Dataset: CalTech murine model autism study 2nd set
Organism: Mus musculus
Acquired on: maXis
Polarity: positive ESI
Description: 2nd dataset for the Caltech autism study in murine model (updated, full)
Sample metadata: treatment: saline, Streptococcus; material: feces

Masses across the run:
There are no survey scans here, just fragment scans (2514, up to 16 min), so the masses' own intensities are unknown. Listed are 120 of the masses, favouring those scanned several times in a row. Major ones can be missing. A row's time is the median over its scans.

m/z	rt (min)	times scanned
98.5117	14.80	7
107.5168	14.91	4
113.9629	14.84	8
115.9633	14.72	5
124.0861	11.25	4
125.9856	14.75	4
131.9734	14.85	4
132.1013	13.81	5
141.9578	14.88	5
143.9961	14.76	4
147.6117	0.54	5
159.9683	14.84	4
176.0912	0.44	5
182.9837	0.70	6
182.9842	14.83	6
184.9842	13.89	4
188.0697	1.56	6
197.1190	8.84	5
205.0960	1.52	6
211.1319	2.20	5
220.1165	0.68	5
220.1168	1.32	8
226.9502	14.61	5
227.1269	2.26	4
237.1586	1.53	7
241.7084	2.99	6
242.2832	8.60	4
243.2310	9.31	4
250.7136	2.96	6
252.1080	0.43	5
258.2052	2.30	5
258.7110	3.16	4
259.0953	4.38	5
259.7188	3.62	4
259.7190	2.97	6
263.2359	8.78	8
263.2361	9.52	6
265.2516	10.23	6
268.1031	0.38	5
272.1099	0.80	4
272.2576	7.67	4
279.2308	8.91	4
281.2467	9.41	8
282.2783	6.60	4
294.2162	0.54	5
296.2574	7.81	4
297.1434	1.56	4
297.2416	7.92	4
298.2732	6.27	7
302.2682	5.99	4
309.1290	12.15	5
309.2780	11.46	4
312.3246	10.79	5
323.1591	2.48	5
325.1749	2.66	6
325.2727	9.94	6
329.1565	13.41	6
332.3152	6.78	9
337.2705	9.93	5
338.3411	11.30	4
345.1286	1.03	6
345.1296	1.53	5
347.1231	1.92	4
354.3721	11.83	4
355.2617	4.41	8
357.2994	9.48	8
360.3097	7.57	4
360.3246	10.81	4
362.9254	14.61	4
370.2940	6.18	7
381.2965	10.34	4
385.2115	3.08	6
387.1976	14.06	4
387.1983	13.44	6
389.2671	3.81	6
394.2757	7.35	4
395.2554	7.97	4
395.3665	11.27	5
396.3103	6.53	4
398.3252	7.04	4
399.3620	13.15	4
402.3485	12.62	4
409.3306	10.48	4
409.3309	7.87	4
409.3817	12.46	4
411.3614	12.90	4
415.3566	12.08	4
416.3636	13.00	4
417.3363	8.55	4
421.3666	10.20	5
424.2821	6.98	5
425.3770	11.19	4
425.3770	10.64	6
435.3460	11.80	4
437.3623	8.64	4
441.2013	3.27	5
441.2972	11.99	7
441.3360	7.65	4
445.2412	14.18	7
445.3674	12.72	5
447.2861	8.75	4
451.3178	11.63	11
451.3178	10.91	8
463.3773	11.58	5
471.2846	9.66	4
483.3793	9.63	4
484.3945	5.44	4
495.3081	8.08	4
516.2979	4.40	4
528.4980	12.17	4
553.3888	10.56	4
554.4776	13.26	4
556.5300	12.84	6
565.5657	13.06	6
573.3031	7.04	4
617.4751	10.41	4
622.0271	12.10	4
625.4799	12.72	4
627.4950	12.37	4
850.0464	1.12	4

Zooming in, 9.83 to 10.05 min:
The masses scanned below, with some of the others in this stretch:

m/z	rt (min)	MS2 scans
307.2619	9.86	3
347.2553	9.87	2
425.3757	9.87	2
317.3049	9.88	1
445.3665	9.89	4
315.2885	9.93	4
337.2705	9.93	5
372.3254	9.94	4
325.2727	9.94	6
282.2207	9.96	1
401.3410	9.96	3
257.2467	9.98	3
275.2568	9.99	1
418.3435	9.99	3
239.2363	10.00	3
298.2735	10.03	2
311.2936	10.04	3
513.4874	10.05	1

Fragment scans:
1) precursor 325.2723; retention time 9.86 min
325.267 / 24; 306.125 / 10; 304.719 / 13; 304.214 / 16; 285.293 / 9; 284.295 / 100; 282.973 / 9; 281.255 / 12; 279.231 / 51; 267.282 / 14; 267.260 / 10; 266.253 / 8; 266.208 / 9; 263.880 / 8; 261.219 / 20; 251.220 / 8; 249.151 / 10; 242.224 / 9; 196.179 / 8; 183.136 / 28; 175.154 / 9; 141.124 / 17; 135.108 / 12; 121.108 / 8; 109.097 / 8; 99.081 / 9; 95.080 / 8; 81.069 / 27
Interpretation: Ion formula probably C20H37O3+. Some main peaks are unassigned, so the spectrum may be mixed.

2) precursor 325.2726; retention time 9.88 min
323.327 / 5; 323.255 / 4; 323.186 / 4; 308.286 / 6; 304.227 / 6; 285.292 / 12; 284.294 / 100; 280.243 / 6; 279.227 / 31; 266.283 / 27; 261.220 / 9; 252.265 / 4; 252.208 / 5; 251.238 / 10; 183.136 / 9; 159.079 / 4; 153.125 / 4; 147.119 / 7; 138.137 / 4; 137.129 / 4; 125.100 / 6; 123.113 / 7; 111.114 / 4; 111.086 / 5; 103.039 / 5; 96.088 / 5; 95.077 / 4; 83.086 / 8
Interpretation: Ion formula C20H37O3+; adduct and structure open. A better scan would help confirm this. Some main peaks are unassigned, so the spectrum may be mixed.

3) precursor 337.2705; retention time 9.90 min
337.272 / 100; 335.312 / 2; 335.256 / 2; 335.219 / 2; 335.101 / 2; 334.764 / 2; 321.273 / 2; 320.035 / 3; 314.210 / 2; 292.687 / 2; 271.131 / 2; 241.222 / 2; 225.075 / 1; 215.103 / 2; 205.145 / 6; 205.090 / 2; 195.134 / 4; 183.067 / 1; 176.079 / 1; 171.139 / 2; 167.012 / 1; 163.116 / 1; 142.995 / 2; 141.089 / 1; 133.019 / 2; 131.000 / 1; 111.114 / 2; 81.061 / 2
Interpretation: Ion formula probably C19H38NaO3+. This ion alone may not settle the call.

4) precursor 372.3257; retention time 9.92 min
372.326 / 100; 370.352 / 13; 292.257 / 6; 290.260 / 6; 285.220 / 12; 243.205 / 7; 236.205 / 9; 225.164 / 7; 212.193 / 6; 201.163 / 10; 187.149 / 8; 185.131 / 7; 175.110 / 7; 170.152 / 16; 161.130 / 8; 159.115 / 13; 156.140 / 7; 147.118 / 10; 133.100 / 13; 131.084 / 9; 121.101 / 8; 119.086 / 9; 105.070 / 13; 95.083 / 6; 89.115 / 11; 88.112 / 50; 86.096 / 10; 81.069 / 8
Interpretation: [M+H]+ of C25H41NO; a weak lead is amylamine-C20:5, CCC=CCC=CCC=CCC=CCC=CCCCC(=O)NCCCCC or something close to it.
Ranked candidates for C25H41NO [M+H]+: amylamine-C20:5, CCC=CCC=CCC=CCC=CCC=CCCCC(=O)NCCCCC: 35%; not listed: 65%
Peak assignments: 81.069 C6H9+; 86.096 C5H12N+; 88.112 C5H14N+; 105.070 C8H9+; 121.101 C9H13+; 131.084 C10H11+; 133.100 C10H13+; 159.115 C12H15+; 185.131 C14H17+ (loss of C11H25NO); 201.163 C15H21+ (loss of C10H21NO); 285.220 C20H29O+ (loss of C5H13N); 290.260 C20H34O+•; 372.326 C25H42NO+ precursor

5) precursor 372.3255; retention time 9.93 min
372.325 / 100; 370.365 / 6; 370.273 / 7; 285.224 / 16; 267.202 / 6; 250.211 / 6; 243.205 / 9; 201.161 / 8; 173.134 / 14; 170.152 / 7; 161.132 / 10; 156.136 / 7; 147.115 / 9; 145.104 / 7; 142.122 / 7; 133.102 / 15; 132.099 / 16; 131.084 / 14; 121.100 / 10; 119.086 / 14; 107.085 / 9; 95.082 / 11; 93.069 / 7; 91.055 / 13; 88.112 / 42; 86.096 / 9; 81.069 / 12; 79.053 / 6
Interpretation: [M+H]+ of C25H41NO; a weak lead is amylamine-C20:5, CCC=CCC=CCC=CCC=CCC=CCCCC(=O)NCCCCC or something close to it.

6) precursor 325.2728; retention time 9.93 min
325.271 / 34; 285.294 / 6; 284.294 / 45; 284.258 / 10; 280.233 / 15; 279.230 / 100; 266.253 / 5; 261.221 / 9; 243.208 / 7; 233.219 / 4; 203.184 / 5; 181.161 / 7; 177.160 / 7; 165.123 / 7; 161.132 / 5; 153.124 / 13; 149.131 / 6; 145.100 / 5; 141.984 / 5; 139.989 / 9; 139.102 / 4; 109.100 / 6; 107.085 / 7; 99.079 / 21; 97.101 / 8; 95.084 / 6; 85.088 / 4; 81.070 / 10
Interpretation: C20H37O3+; most likely C20H36O3 as [M+H]+. No structure assigned.
Peak assignments: 81.070 C6H9+; 97.101 C7H13+; 99.079 C6H11O+; 107.085 C8H11+; 109.100 C8H13+; 145.100 C11H13+; 149.131 C11H17+ (loss of C9H20O3); 161.132 C12H17+; 261.221 C18H29O+; 279.230 C18H31O2+ (loss of C2H6O); 325.271 C20H37O3+ precursor

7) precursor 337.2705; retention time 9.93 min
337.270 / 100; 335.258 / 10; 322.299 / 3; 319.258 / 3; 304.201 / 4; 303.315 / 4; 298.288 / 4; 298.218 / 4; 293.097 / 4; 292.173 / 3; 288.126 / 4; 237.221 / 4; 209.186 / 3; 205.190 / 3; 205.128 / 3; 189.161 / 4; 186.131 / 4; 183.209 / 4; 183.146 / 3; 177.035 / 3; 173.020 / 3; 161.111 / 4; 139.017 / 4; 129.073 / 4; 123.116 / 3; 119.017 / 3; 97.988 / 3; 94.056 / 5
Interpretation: Ion formula probably C19H38NaO3+. This ion alone may not settle the call.

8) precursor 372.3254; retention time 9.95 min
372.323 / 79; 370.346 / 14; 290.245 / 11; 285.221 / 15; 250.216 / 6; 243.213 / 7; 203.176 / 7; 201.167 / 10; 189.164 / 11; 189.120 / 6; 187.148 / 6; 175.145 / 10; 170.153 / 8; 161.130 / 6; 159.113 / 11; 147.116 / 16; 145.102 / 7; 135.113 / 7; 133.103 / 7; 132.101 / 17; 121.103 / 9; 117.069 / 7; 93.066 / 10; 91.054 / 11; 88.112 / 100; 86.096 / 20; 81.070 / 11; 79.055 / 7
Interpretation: Ion formula C25H42NO+; adduct and structure open.
Ranked candidates for C25H41NO [M+H]+: amylamine-C20:5, CCC=CCC=CCC=CCC=CCC=CCCCC(=O)NCCCCC: 10%; not listed: 90%
Peak assignments: 79.055 C6H7+; 81.070 C6H9+; 86.096 C5H12N+; 88.112 C5H14N+; 91.054 C7H7+; 117.069 C9H9+; 147.116 C11H15+; 170.153 C10H20NO+; 187.148 C14H19+ (loss of C11H23NO); 250.216 C16H28NO+ (loss of C9H14); 285.221 C20H29O+ (loss of C5H13N); 372.323 C25H42NO+ precursor

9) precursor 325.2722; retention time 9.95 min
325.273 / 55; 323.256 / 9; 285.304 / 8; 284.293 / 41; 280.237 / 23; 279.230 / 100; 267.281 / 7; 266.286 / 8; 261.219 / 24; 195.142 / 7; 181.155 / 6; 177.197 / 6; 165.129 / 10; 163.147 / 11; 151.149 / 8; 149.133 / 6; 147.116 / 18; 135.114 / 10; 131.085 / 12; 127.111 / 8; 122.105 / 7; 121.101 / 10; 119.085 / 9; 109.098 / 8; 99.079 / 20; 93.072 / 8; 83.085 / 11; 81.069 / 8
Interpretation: C20H37O3+; most likely C20H36O3 as [M+H]+. No structure assigned. A better scan would help confirm this.
Peak assignments: 81.069 C6H9+; 83.085 C6H11+; 119.085 C9H11+; 121.101 C9H13+; 127.111 C8H15O+ (loss of C12H22O2); 131.085 C10H11+; 147.116 C11H15+; 163.147 C12H19+ (loss of C8H18O3); 261.219 C18H29O+; 279.230 C18H31O2+ (loss of C2H6O); 325.273 C20H37O3+ precursor

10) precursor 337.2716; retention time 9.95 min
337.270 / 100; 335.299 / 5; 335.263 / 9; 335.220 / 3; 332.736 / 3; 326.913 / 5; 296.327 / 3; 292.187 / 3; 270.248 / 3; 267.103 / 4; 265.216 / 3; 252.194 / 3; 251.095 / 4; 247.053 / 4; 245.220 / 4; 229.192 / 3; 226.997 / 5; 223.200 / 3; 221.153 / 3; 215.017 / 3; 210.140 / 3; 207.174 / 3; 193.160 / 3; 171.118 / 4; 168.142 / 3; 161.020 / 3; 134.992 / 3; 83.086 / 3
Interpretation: Ion formula probably C19H38NaO3+. This ion alone may not settle the call.

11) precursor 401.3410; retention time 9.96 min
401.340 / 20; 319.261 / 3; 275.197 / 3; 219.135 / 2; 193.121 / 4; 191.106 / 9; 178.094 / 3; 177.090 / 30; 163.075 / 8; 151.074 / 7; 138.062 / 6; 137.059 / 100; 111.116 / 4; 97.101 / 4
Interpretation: Ion formula C27H45O2+; adduct and structure open. Class: Prenol lipids.
Peak assignments: 97.101 C7H13+; 111.116 C8H15+; 137.059 C8H9O2+; 151.074 C9H11O2+; 163.075 C10H11O2+; 177.090 C11H13O2+; 191.106 C12H15O2+; 401.340 C27H45O2+ precursor

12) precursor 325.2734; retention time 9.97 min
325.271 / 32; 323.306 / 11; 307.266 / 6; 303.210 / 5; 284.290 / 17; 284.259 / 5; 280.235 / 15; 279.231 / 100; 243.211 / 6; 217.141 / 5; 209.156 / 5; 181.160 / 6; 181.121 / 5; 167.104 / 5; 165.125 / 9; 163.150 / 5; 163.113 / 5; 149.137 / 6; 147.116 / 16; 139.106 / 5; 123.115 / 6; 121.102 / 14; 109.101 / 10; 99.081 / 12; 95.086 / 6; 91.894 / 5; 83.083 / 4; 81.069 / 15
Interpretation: C20H37O3+; most likely C20H36O3 as [M+H]+. No structure assigned. A better scan would help confirm this.
Peak assignments: 81.069 C6H9+; 99.081 C6H11O+; 109.101 C8H13+; 147.116 C11H15+; 181.121 C11H17O2+ (loss of C9H20O); 279.231 C18H31O2+ (loss of C2H6O); 325.271 C20H37O3+ precursor

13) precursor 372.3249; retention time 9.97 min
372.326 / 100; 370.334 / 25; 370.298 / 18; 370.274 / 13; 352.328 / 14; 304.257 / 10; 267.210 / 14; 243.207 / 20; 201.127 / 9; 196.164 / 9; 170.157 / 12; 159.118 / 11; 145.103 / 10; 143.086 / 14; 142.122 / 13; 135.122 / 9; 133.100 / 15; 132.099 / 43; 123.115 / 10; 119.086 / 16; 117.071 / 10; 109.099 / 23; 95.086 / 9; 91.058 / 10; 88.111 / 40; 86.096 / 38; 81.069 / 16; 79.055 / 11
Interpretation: Ion formula C25H42NO+; adduct and structure open. A better scan would help confirm this.

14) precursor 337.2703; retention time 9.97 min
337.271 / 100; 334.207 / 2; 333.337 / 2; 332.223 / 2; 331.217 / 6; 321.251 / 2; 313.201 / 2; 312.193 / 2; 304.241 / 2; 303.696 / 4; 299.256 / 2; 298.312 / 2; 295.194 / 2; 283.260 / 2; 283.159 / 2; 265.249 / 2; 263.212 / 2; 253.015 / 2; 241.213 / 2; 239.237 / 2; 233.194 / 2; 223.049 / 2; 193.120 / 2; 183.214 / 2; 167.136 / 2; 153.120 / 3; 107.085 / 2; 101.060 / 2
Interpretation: Ion formula probably C19H38NaO3+. This ion alone may not settle the call.

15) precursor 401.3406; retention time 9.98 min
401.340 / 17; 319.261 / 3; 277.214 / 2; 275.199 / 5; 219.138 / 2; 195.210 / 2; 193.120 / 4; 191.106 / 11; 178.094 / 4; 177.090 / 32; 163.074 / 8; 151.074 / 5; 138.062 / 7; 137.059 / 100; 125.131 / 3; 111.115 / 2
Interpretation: Ion formula C27H45O2+; adduct and structure open. Class: Prenol lipids.
Peak assignments: 137.059 C8H9O2+; 163.074 C10H11O2+; 177.090 C11H13O2+; 191.106 C12H15O2+; 275.199 C18H27O2+ (loss of C9H18); 401.340 C27H45O2+ precursor

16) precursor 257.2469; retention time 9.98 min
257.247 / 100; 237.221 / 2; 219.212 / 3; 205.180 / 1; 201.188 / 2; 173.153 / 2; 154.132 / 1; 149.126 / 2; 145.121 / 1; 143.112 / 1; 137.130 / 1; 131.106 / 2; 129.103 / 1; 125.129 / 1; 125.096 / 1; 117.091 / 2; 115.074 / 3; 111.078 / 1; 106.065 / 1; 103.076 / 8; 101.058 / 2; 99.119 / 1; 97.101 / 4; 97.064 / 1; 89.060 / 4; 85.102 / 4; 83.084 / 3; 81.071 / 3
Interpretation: Low-mass fragments fit 173.153 C10H21O2+, 131.106 C7H15O2+, 117.091 C6H13O2+, 97.101 C7H13+, 89.060 C4H9O2+, 83.084 C6H11+.

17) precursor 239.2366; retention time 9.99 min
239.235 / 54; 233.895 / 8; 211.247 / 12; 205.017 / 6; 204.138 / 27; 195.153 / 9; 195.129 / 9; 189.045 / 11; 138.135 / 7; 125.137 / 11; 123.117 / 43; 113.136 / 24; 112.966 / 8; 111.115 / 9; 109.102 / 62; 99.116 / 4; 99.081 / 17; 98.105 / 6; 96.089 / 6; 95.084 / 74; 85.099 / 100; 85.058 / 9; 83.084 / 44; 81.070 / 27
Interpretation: Ion formula C16H31O+; adduct and structure open. A better scan would help confirm this.

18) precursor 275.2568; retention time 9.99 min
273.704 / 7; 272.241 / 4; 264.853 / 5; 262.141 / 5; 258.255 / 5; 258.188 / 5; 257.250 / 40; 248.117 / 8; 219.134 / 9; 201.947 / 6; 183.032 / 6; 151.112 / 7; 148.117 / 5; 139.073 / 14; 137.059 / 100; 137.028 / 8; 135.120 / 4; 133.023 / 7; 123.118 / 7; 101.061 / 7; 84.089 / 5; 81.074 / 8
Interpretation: Ion formula probably C16H35O3+. Possibly formed in the source.

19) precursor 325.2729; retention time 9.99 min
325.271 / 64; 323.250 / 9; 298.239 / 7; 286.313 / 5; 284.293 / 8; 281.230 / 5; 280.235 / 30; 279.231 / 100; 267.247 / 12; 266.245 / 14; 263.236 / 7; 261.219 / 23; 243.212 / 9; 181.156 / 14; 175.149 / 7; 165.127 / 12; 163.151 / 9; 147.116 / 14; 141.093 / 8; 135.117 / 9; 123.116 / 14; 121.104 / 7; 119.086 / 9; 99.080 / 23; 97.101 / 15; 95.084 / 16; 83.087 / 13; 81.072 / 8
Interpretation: C20H37O3+; most likely C20H36O3 as [M+H]+. No structure assigned. A better scan would help confirm this.
Peak assignments: 95.084 C7H11+; 97.101 C7H13+; 99.080 C6H11O+; 119.086 C9H11+; 123.116 C9H15+; 135.117 C10H15+ (loss of C10H22O3); 147.116 C11H15+; 165.127 C11H17O+ (loss of C9H20O2); 263.236 C18H31O+ (loss of C2H6O2); 279.231 C18H31O2+ (loss of C2H6O); 325.271 C20H37O3+ precursor

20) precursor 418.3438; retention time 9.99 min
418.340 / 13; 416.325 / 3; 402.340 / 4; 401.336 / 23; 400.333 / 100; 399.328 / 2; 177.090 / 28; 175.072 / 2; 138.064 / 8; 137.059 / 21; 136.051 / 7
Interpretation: Tentative formulas, best first: C23H49NO3P+ 0.25. Mass differences fit H2O to 400.333.

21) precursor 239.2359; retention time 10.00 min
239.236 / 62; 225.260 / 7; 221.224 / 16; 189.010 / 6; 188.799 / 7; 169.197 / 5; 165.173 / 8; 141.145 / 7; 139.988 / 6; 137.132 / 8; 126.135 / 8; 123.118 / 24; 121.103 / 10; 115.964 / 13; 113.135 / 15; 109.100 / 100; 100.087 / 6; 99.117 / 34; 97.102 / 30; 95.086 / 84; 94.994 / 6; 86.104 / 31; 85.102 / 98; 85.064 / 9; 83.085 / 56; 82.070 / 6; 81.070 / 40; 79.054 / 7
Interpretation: Ion formula C16H31O+; adduct and structure open. A better scan would help confirm this.

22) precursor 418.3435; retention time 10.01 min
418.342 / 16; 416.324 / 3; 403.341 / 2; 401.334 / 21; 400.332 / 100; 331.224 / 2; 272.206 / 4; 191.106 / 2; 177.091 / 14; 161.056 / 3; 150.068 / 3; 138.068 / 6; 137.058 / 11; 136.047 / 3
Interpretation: Tentative formulas, best first: C23H49NO3P+ 0.29; C25H44N3O2+ 0.10. Mass differences fit H2O to 400.332.

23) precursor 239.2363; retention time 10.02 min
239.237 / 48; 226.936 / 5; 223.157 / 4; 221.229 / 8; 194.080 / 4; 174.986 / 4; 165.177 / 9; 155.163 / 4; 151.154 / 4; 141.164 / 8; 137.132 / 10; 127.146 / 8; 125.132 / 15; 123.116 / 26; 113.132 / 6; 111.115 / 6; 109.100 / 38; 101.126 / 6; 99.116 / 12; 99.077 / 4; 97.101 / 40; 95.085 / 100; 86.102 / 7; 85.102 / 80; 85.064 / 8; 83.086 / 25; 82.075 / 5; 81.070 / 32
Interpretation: Ion formula C16H31O+; adduct and structure open. Class: Fatty Acyls.
Peak assignments: 81.070 C6H9+ (loss of C10H22O); 83.086 C6H11+ (loss of C10H20O); 85.064 C5H9O+ (loss of C11H22); 95.085 C7H11+ (loss of C9H20O); 97.101 C7H13+ (loss of C9H18O); 99.116 C7H15+ (loss of C9H16O); 109.100 C8H13+ (loss of C8H18O); 113.132 C8H17+ (loss of C8H14O); 123.116 C9H15+ (loss of C7H16O); 125.132 C9H17+ (loss of C7H14O); 137.132 C10H17+ (loss of C6H14O); 239.237 C16H31O+ precursor

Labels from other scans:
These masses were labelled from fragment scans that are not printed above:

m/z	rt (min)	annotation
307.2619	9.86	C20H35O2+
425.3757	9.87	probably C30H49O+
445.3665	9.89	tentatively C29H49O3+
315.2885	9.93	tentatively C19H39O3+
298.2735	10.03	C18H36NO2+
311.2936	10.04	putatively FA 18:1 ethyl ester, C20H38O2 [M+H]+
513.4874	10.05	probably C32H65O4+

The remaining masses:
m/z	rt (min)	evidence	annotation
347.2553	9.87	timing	probably [M+Na]+ of the molecule that gives 325.2727 (C20H36O3)
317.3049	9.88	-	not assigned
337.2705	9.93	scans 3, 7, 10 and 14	tentatively C19H38NaO3+
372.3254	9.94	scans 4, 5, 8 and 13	tentatively amylamine-C20:5 or an isomer, C25H41NO [M+H]+
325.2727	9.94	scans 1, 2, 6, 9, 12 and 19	probably C20H36O3 [M+H]+
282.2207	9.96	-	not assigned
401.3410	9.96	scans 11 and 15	C27H45O2+
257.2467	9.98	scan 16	not assigned
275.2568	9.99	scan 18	tentatively C16H35O3+
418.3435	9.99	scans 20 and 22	not assigned
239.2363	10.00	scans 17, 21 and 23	probably C16H31O+

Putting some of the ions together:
- At 9.94 min, 2 masses probably come from one molecule, C20H36O3: 325.2727 [M+H]+ and 347.2553 [M+Na]+.